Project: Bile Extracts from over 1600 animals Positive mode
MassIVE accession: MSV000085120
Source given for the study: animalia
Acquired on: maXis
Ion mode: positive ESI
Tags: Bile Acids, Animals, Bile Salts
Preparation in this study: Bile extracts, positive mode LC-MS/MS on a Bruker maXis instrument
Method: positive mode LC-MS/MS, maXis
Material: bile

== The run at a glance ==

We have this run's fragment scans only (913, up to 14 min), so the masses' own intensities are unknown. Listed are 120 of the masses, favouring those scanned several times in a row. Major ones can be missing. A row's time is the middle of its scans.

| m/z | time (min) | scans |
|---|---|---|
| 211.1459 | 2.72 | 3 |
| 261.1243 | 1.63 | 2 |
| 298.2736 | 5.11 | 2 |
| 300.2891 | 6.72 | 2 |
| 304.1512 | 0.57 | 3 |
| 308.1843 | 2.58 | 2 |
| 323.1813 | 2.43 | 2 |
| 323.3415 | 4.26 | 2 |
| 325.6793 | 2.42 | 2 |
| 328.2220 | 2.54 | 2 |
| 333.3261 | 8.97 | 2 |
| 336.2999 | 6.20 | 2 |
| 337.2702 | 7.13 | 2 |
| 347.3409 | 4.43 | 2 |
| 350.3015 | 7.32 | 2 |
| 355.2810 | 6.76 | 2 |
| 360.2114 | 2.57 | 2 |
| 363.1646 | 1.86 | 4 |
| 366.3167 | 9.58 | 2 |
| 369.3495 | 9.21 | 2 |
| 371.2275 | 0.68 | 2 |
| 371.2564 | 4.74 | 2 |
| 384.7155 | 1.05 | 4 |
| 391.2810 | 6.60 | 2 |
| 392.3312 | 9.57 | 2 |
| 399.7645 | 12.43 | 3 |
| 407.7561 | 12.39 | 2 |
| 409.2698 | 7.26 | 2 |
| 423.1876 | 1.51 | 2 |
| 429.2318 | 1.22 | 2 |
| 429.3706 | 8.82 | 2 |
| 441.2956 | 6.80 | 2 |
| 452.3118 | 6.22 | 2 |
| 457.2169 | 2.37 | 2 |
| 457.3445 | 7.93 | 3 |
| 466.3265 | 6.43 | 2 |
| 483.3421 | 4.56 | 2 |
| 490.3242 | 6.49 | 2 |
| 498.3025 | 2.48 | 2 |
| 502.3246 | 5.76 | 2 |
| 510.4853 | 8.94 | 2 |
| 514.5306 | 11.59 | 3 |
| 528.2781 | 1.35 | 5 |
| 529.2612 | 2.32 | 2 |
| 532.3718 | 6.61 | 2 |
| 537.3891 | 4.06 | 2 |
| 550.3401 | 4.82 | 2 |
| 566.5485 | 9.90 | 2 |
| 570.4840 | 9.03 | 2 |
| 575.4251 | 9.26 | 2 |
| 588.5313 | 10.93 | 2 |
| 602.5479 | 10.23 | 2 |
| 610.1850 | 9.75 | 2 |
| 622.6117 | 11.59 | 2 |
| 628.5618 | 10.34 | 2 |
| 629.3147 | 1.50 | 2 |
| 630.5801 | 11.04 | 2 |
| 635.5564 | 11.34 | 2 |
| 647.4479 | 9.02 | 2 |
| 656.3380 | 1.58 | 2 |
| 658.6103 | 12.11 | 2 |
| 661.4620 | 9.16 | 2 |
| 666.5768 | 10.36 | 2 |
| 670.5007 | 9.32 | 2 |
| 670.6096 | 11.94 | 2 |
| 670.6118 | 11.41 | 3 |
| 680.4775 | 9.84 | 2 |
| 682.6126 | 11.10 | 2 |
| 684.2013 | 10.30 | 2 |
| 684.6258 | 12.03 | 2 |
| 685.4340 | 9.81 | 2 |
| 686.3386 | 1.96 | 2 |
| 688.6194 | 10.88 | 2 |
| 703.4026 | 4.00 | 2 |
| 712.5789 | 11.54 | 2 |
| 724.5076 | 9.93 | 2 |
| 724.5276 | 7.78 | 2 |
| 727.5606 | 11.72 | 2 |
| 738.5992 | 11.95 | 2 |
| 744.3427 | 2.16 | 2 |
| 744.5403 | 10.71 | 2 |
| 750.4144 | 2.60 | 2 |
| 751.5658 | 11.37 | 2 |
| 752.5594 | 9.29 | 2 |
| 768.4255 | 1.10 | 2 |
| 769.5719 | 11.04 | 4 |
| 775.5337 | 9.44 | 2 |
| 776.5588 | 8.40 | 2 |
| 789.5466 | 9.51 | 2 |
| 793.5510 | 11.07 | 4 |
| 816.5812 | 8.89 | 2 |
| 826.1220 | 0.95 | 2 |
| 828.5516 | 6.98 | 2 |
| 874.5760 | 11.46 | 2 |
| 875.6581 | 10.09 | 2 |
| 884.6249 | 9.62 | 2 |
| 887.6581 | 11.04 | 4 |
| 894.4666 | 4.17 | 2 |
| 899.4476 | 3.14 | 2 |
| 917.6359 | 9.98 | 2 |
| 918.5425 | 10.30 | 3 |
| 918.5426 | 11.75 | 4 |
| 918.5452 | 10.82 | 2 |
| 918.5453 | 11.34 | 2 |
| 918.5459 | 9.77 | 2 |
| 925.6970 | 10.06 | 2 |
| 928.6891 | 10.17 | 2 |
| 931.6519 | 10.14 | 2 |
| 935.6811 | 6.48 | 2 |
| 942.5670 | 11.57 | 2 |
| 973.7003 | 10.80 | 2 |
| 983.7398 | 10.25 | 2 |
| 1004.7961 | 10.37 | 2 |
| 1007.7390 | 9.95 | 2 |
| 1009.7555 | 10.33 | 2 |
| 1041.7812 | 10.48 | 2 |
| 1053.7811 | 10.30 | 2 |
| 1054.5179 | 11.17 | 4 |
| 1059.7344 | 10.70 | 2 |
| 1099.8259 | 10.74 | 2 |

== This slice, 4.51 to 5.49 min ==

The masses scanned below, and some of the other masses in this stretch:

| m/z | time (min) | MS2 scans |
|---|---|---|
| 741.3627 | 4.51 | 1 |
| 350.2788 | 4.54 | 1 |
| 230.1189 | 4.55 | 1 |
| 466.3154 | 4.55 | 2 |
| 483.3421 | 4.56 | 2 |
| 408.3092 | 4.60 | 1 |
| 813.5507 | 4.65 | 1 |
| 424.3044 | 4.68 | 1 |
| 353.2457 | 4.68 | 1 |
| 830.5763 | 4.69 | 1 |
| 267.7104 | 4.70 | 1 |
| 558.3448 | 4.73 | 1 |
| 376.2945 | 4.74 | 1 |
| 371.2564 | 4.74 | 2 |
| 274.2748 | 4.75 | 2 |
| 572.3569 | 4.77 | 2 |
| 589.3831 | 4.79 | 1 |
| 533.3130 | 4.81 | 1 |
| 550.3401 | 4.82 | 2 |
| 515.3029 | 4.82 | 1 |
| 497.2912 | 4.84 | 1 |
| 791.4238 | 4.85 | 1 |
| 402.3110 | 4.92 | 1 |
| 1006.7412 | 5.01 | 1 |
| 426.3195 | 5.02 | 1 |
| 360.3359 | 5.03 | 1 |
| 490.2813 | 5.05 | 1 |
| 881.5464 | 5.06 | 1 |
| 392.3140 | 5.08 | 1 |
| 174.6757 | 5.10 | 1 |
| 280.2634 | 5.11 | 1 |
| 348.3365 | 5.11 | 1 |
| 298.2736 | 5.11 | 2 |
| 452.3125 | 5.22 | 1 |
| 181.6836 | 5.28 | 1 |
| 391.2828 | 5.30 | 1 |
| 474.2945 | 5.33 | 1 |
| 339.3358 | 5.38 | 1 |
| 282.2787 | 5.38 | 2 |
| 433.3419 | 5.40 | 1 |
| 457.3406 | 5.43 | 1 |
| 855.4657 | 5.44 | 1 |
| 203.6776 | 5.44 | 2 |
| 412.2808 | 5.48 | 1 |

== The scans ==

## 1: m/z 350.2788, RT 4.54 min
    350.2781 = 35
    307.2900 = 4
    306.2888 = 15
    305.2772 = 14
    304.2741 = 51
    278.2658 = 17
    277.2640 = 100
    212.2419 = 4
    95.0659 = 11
Precursor loses CH2O2 to 304.2741. Tentative formulas, best first: C20H36N3O2+, score 0.73. If right, neutral C20H35N3O2, [M+H]+. Assuming C20H36N3O2+: peaks explained: 304.2741 C19H34N3+, 277.2640 C18H33N2+.

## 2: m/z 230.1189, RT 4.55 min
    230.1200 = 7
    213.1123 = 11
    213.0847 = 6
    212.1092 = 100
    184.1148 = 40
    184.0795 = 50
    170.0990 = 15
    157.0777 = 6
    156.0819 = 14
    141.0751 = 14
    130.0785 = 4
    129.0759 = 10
Best ion formula, uncertain: C14H16NO2+. A better scan would help confirm this.

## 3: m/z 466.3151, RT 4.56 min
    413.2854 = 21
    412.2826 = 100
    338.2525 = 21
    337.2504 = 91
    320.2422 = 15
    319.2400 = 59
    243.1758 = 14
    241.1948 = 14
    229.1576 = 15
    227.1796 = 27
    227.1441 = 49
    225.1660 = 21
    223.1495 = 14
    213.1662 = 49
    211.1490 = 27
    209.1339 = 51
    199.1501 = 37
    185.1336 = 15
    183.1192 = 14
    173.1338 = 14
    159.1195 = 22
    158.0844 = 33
glycocholic acid, C26H43NO6, [M+H]+, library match (level 2). SMILES CC(CCC(=O)NCC(=O)O)C1CCC2C3C(O)CC4CC(O)CCC4(C)C3CC(O)C12C. Class: Steroids and steroid derivatives.
Assigned peaks:
- 243.1758: C17H23O+
- 241.1948: C18H25+
- 227.1796: C17H23+
- 227.1441: C16H19O+
- 225.1660: C17H21+
- 223.1495: C17H19+
- 213.1662: C16H21+
- 211.1490: C16H19+
- 209.1339: C16H17+
- 199.1501: C15H19+
- 185.1336: C14H17+
- 173.1338: C13H17+

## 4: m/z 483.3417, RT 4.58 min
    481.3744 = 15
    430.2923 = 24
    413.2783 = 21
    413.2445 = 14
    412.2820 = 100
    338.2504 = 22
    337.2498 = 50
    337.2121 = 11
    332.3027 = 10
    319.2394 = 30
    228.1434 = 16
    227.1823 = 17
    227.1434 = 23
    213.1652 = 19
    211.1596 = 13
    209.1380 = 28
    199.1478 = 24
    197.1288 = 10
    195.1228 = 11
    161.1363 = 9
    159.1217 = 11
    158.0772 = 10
Elutes with scan 3, and the two masses fit one molecule, C26H43NO6, as [M+H]+ there and [M+NH4]+ here. [M+NH4]+ of C26H43NO6; best candidate, uncertain: glycocholic acid, CC(CCC(=O)NCC(=O)O)C1CCC2C3C(O)CC4CC(O)CCC4(C)C3CC(O)C12C. Class: Steroids and steroid derivatives.
Candidates for C26H43NO6 [M+NH4]+, with the chance of each:
- glycocholic acid, CC(CCC(=O)NCC(=O)O)C1CCC2C3C(O)CC4CC(O)CCC4(C)C3CC(O)C12C, p=0.66
- something else, p=0.34
Assigned peaks:
- 337.2498: C19H33N2O3+
- 337.2121: C18H29N2O4+
- 319.2394: C19H31N2O2+
- 227.1823: C17H23+
- 227.1434: C16H19O+
- 213.1652: C16H21+
- 209.1380: C9H21O5+
- 199.1478: C15H19+
- 197.1288: C10H17N2O2+
- 195.1228: C8H19O5+

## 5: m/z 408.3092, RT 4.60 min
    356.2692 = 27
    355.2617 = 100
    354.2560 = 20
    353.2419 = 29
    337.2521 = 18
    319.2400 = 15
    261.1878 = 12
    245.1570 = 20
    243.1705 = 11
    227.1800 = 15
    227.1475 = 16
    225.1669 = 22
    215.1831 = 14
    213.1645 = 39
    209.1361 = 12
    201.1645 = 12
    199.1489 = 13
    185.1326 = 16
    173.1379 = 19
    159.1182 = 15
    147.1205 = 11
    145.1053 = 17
C24H42NO4+; most likely C24H38O4 as [M+NH4]+. No structure assigned.

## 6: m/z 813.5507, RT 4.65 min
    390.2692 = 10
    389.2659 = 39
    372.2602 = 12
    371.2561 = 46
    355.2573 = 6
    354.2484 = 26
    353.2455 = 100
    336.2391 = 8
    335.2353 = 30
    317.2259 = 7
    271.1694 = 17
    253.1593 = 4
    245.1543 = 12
Composition C48H77O10+; not identified further. A better scan would help confirm this.

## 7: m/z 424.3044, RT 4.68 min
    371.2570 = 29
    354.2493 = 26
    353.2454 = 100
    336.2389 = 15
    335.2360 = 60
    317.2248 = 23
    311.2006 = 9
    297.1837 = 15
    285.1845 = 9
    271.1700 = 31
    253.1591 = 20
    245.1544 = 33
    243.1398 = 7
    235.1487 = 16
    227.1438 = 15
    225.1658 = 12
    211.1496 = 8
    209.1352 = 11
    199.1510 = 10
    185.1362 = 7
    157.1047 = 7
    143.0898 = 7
Composition C24H42NO5+; not identified further.

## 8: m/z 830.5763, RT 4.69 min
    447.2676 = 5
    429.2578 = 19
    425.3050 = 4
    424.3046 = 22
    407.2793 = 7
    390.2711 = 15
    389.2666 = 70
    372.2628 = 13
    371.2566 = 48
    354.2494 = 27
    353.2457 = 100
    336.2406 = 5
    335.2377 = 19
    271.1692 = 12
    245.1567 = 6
Composition C48H80NO10+; not identified further. This ion alone may not settle the call.

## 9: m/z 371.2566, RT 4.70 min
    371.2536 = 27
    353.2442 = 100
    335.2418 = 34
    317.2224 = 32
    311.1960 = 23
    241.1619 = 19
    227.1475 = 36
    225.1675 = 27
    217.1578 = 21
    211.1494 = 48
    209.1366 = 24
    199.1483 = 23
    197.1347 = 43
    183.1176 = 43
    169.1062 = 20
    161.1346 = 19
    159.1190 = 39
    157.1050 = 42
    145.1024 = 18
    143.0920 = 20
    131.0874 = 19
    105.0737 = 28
Composition C24H35O3+; not identified further. A better scan would help confirm this. Much of the strong signal is not assigned to this ion.

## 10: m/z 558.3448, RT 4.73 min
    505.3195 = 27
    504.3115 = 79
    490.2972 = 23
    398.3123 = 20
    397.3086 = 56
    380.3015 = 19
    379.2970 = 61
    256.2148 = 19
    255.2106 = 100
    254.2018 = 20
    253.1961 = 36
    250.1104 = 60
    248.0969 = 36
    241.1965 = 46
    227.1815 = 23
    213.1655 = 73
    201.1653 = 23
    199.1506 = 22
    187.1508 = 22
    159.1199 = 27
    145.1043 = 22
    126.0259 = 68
Tentatively CC(CCCC(C)C1CCC2C3C(O)CC4CC(O)CCC4(C)C3CC(O)C12C)C(=O)NCCS(=O)(=O)O or a related isomer (C29H51NO7S, [M+H]+). Class: Steroids and steroid derivatives.
Candidates for C29H51NO7S [M+H]+, with the chance of each:
- CC(CCCC(C)C1CCC2C3C(O)CC4CC(O)CCC4(C)C3CC(O)C12C)C(=O)NCCS(=O)(=O)O, p=0.27
- CC(CCCC(C)C1C(O)CC2C3C(O)CC4CC(O)CCC4(C)C3CCC21C)C(=O)NCCS(=O)(=O)O (in silico), p=0.06
- CC(CCCC(C)C1CCC2C3C(O)CC4CC(O)CC(O)C4(C)C3CCC12C)C(=O)NCCS(=O)(=O)O, p=0.05
- something else, p=0.62
Assigned peaks:
- 505.3195: C26H49O7S+ (C3H3N lost)
- 255.2106: C19H27+
- 253.1961: C19H25+
- 248.0969: C10H18NO4S+
- 241.1965: C18H25+
- 227.1815: C17H23+
- 213.1655: C16H21+
- 201.1653: C15H21+
- 199.1506: C15H19+
- 159.1199: C9H19S+
- 145.1043: C8H17S+

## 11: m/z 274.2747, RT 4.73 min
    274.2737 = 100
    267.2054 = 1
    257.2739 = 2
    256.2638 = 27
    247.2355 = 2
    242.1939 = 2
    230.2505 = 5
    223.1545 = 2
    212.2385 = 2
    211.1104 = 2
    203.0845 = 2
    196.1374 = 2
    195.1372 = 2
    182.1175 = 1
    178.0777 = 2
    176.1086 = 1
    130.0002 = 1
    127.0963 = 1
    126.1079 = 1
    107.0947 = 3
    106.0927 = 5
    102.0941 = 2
C16H36NO2+; most likely C16H35NO2 as [M+H]+. No structure assigned.
Assigned peaks:
- 274.2737: precursor
- 256.2638: C16H34NO+ (H2O lost)
- 230.2505: C14H32NO+ (C2H4O lost)
- 212.2385: C14H30N+ (C2H6O2 lost)

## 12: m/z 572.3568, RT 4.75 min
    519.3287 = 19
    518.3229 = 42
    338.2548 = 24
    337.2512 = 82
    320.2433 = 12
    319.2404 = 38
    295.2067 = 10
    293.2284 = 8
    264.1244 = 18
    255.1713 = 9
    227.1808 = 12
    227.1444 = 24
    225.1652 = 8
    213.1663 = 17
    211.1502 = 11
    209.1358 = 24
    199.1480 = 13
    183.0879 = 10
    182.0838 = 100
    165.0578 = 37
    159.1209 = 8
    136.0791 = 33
Composition C33H50NO7+; not identified further.

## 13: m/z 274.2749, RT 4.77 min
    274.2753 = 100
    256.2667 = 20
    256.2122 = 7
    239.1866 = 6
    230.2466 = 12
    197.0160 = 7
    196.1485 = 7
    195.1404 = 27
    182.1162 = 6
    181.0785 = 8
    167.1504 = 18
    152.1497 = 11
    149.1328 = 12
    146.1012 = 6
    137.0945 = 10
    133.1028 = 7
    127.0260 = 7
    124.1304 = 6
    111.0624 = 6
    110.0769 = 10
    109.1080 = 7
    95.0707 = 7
Composition C16H36NO2+; not identified further. A better scan would help confirm this.

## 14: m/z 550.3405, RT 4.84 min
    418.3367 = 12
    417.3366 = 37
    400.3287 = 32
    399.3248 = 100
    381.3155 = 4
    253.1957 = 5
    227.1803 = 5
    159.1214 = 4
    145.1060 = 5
C27H52NO8S+; most likely C27H48O8S as [M+NH4]+. No structure assigned.

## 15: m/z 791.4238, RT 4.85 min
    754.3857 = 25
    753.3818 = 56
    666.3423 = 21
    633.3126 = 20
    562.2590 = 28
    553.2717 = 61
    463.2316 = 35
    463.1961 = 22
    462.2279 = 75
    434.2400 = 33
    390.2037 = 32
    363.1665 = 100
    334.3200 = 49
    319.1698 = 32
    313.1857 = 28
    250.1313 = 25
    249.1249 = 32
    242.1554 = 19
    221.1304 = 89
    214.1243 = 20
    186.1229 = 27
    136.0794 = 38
Unassigned.

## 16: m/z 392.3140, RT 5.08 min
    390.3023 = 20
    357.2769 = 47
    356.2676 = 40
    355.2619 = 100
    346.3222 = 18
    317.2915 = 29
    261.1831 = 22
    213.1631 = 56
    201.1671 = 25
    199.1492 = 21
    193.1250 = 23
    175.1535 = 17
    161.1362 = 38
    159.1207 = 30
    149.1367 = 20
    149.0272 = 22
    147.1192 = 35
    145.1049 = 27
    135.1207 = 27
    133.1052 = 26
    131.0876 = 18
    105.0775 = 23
Best ion formula, uncertain: C24H42NO3+. A better scan would help confirm this. Much of the strong signal is not assigned to this ion.

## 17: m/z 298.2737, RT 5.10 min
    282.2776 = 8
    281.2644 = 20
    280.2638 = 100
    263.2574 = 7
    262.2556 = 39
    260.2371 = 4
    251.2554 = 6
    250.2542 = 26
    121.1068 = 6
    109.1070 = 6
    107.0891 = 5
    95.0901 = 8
A weak lead: SPB 18:2;O2, C18H35NO2, [M+H]+. A better scan would help confirm this.
Assigned peaks:
- 280.2638: C18H34NO+ (H2O lost)
- 262.2556: C18H32N+ (2 H2O lost)
- 250.2542: C17H32N+ (CH4O2 lost)

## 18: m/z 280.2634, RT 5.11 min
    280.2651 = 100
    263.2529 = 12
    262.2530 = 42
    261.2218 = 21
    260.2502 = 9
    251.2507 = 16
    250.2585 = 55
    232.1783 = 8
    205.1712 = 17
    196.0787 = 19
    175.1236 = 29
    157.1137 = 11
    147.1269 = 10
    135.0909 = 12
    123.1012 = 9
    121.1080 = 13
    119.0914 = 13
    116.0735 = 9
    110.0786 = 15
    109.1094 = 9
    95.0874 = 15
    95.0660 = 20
Best ion formula, uncertain: C18H34NO+. Much of the strong signal is not assigned to this ion.

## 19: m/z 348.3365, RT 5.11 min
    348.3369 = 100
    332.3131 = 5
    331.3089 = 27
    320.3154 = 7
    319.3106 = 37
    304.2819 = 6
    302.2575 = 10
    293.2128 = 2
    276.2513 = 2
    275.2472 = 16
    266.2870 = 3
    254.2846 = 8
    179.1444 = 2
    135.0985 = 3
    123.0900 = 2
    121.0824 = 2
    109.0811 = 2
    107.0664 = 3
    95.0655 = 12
Best ion formula, uncertain: C22H42N3+.

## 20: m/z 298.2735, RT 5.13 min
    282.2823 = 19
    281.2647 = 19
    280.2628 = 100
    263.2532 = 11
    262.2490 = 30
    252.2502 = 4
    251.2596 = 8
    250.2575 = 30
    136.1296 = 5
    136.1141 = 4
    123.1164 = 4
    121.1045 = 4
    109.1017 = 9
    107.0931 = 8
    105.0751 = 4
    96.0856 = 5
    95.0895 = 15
C18H36NO2+; most likely C18H35NO2 as [M+H]+. No structure assigned.

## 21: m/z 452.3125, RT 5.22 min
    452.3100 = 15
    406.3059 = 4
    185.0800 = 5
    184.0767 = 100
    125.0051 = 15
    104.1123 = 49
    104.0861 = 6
Best ion formula, uncertain: C22H47NO6P+. A better scan would help confirm this.

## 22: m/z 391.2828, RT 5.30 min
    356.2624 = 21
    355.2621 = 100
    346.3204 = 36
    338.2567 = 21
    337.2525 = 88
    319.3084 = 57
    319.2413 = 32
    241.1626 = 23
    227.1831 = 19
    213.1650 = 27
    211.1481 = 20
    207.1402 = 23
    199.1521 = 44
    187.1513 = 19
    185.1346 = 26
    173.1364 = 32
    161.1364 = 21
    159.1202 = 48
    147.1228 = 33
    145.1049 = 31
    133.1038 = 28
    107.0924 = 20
Composition C24H39O4+; not identified further. Much of the strong signal is not assigned to this ion.

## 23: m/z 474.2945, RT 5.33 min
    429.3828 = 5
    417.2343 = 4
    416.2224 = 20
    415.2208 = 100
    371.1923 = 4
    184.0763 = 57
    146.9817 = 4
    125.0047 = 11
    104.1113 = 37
Probably LPC O-14:1, C22H46NO6P, as [M+Na]+.

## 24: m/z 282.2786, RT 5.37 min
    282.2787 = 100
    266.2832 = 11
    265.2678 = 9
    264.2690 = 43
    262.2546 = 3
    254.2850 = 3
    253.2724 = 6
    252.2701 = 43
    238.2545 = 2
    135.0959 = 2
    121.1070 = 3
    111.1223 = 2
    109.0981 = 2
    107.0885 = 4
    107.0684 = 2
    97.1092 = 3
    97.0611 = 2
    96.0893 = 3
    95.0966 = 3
C18H36NO+; most likely C18H35NO as [M+H]+. No structure assigned. A better scan would help confirm this.
Assigned peaks:
- 282.2787: precursor
- 264.2690: C18H34N+ (H2O lost)
- 254.2850: C17H36N+ (CO lost)
- 252.2701: C17H34N+ (CH2O lost)
- 238.2545: C16H32N+ (C2H4O lost)

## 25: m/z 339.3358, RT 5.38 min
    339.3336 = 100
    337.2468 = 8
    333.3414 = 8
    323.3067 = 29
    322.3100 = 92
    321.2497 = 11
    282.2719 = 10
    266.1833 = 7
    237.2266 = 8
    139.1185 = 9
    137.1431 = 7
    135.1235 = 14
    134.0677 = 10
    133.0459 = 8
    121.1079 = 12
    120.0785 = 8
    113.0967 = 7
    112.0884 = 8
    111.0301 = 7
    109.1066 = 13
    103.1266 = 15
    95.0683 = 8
Precursor loses NH3 to 322.3100. Tentative formulas, best first: C21H43N2O+, score 0.73. If right, neutral C21H42N2O, [M+H]+. Assuming C21H43N2O+: peaks explained: 323.3067 C20H39N2O+, 322.3100 C21H40NO+, 113.0967 C7H13O+.

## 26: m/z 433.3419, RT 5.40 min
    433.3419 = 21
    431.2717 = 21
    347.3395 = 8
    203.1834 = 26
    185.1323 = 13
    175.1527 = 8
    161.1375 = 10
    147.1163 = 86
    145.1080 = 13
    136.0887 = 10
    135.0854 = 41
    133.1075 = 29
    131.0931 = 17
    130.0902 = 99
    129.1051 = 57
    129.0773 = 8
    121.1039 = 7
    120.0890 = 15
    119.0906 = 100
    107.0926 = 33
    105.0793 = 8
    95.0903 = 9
Composition C26H45N2O3+; not identified further. Much of the strong signal is not assigned to this ion.

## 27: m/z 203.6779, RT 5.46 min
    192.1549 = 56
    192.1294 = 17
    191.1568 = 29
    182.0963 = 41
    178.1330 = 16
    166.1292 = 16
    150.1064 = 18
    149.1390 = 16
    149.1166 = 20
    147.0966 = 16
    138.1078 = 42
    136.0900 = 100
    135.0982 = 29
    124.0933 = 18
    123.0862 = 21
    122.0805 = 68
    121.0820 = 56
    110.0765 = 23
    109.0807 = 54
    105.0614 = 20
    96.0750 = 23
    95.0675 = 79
Unassigned.

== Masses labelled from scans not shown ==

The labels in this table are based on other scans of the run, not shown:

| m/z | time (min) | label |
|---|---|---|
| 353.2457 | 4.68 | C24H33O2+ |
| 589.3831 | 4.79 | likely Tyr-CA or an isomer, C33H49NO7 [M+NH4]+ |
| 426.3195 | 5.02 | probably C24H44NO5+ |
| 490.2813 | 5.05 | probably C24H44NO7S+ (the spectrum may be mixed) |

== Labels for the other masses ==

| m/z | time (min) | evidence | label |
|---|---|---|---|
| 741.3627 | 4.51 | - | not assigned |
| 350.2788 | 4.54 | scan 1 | not assigned |
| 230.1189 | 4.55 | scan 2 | tentatively C14H16NO2+ |
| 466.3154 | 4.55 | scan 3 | putatively glycocholic acid, C26H43NO6 [M+H]+ |
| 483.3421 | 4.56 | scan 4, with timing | probably [M+NH4]+ of the molecule that gives 466.3154 (putatively glycocholic acid) |
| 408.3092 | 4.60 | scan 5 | probably C24H38O4 [M+NH4]+ |
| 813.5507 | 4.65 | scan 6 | probably C48H77O10+ |
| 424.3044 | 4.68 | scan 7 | probably C24H42NO5+ |
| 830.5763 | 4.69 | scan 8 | probably C48H80NO10+ |
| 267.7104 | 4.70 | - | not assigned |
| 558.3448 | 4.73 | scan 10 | tentatively CC(CCCC(C)C1CCC2C3C(O)CC4CC(O)CCC4(C)C3CC(O)C12C)C(=O)NCCS(=O)(=O)O or an isomer, C29H51NO7S [M+H]+ |
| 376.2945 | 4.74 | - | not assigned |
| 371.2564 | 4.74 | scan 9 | probably C24H35O3+ (the spectrum may be mixed) |
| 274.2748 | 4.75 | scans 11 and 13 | probably C16H35NO2 [M+H]+ |
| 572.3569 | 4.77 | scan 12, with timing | probably [M+H]+ of the molecule that gives 589.3831 (likely Tyr-CA or an isomer) |
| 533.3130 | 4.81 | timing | probably [M+H]+ of the molecule that gives 550.3401 (C27H48O8S) |
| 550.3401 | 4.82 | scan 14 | probably C27H48O8S [M+NH4]+ |
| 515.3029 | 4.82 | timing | probably [M+H-H2O]+ of the molecule that gives 550.3401 (C27H48O8S) |
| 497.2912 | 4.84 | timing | probably [M+H-2H2O]+ of the molecule that gives 550.3401 (C27H48O8S) |
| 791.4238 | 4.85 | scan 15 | not assigned |
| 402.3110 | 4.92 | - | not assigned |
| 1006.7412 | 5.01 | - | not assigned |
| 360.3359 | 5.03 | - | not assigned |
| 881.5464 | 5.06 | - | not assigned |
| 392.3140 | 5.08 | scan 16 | tentatively C24H42NO3+ (the spectrum may be mixed) |
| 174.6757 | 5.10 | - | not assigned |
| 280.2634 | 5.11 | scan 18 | tentatively C18H34NO+ (the spectrum may be mixed) |
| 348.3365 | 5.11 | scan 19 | tentatively C22H42N3+ |
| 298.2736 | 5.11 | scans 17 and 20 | tentatively SPB 18:2;O2, C18H35NO2 [M+H]+ |
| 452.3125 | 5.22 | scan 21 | tentatively C22H47NO6P+ |
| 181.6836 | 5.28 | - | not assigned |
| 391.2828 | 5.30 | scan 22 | probably C24H39O4+ (the spectrum may be mixed) |
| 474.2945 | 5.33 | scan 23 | likely LPC O-14:1, C22H46NO6P [M+Na]+ |
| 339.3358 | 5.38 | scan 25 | not assigned |
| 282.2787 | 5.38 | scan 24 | probably C18H35NO [M+H]+ |
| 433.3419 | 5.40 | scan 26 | probably C26H45N2O3+ (the spectrum may be mixed) |
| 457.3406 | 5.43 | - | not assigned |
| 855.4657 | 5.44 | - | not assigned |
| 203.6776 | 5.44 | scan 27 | not assigned |
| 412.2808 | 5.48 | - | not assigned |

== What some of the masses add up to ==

- At 4.55 min, 2 masses probably come from one molecule, putatively glycocholic acid (C26H43NO6): 466.3154 [M+H]+ and 483.3421 [M+NH4]+.
- At 4.79 min, 2 masses probably come from one molecule, likely Tyr-CA or an isomer (C33H49NO7): 589.3831 [M+NH4]+ and 572.3569 [M+H]+.
- At 4.82 min, 4 masses probably come from one molecule, C27H48O8S: 550.3401 [M+NH4]+, 533.3130 [M+H]+, 515.3029 [M+H-H2O]+ and 497.2912 [M+H-2H2O]+.